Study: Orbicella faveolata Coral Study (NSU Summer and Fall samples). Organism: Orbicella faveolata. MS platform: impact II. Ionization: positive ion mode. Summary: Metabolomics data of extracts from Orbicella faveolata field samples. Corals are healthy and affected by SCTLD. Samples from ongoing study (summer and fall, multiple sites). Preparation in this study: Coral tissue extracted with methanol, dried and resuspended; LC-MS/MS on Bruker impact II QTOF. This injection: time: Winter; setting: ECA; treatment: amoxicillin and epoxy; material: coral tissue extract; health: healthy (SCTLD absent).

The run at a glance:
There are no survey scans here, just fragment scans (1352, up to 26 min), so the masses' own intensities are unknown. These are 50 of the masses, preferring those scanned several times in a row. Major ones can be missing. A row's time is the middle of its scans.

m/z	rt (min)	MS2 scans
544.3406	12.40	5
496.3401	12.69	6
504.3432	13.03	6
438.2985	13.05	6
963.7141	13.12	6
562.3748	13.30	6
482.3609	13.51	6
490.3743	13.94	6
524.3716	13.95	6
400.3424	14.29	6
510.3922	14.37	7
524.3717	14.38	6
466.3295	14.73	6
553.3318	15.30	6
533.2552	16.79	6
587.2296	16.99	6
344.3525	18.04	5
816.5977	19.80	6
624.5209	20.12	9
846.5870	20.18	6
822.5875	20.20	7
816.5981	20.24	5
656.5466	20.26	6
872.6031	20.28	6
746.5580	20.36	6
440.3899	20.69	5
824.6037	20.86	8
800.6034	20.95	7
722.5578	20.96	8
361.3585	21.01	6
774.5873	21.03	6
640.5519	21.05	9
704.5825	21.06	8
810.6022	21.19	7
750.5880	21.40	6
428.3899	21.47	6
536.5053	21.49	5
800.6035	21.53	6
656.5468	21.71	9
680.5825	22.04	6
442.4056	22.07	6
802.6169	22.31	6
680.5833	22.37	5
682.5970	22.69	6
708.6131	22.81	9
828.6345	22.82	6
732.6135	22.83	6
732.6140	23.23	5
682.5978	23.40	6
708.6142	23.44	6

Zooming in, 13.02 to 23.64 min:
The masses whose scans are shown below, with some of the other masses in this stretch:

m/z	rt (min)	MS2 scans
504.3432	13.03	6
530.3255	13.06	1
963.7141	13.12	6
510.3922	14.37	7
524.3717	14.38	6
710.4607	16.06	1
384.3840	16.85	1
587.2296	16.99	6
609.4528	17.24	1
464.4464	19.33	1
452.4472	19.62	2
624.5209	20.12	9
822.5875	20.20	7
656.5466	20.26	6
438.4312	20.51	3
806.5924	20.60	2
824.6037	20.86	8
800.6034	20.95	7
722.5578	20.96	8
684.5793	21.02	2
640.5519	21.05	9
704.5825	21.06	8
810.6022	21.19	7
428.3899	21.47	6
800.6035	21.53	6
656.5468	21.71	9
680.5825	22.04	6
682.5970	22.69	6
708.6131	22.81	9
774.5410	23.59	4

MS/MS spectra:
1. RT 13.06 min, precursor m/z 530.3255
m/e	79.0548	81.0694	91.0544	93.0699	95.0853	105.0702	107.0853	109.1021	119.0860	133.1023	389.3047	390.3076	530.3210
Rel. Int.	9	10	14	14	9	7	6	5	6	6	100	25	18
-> Peaks explained: 389.3047 C25H41O3+, 93.0699 C7H9+, 91.0544 C7H7+. Level 3: LPE 22:4 | C27H48NO7P | [M+H]+. Double-bond position and branching are not determined.

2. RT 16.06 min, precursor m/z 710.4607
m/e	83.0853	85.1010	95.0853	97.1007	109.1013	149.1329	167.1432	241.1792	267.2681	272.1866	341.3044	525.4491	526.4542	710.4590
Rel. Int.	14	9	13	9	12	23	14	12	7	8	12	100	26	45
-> Assigned ions: 525.4491 C32H61O5+, 341.3044 C21H41O3+, 167.1432 C11H19O+, 149.1329 C11H17+, 95.0853 C7H11+, 83.0853 C6H11+. The ion is C35H69NO11P+. (p = 0.94)

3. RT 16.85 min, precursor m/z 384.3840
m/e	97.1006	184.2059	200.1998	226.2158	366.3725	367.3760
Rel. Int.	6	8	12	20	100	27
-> The ion is C24H50NO2+. (p = 0.99)

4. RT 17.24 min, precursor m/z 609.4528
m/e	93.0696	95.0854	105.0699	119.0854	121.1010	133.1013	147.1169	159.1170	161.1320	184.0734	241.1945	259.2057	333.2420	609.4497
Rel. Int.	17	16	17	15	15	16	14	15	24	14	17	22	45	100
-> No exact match. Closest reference: DG 36:6 ([M+H]+ 613.4827), shifted by -4.0313 (-H4). Ion C39H61O5+, neutral C39H60O5. The scaffold is a hypothesis.

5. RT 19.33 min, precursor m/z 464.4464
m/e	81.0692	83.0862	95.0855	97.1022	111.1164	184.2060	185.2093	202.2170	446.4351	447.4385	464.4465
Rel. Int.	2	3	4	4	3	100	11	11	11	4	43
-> Ion formula probably C30H58NO2+. (p = 0.53)

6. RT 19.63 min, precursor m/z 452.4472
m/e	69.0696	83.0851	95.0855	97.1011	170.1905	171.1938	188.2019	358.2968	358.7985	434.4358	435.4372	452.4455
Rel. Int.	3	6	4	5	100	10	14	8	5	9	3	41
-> Ion formula probably C29H58NO2+. (p = 0.73)

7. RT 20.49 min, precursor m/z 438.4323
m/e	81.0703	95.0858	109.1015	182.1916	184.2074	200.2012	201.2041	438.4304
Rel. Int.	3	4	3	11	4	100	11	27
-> The ion is C28H56NO2+. (p = 0.93)

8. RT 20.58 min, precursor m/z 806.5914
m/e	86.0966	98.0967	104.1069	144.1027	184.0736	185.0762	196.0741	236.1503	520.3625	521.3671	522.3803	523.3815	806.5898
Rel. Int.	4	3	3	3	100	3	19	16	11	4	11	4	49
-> Level 3: DGTS 40:9 | C50H79NO7 | [M+H]+. Only the total of carbons and double bonds is known.

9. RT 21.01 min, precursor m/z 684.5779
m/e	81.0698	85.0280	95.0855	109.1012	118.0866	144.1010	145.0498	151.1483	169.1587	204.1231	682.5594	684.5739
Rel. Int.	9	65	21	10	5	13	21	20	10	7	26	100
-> Fragments: 169.1587 C11H21O+, 151.1483 C11H19+, 145.0498 C6H9O4+, 144.1010 C7H14NO2+, 95.0855 C7H11+, 85.0280 C4H5O2+. Formula C40H77NO7 ([M+H]+), rings plus double bonds: 3. No structure assigned.

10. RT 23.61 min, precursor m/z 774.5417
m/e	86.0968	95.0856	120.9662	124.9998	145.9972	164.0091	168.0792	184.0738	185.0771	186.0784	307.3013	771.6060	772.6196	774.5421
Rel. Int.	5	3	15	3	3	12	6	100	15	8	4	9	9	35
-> The ion is C43H78NNaO7P+. Another ion of the same compound would help confirm this. (p = 0.93)

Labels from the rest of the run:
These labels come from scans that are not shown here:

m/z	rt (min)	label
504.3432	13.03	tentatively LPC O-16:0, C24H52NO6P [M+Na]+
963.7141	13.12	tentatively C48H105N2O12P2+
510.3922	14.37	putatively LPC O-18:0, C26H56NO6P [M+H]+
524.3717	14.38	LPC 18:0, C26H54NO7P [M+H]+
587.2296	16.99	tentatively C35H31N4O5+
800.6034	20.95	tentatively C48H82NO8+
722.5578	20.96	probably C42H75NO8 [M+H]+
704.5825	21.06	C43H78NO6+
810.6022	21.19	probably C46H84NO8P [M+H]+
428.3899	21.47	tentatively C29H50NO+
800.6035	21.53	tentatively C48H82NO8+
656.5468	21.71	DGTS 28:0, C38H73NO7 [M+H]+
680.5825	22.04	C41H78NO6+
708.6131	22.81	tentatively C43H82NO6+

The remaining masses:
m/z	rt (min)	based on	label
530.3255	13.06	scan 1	LPE 22:4, C27H48NO7P [M+H]+
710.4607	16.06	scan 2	C35H69NO11P+
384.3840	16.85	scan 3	C24H50NO2+
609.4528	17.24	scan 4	probably C39H60O5 [M+H]+
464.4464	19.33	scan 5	tentatively C30H58NO2+
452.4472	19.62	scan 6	tentatively C29H58NO2+
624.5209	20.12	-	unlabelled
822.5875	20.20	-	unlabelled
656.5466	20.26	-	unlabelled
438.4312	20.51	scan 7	C28H56NO2+
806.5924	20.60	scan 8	DGTS 40:9, C50H79NO7 [M+H]+
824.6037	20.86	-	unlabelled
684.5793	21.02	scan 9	probably C40H77NO7 [M+H]+
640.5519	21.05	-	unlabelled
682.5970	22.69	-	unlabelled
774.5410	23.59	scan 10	probably C43H78NNaO7P+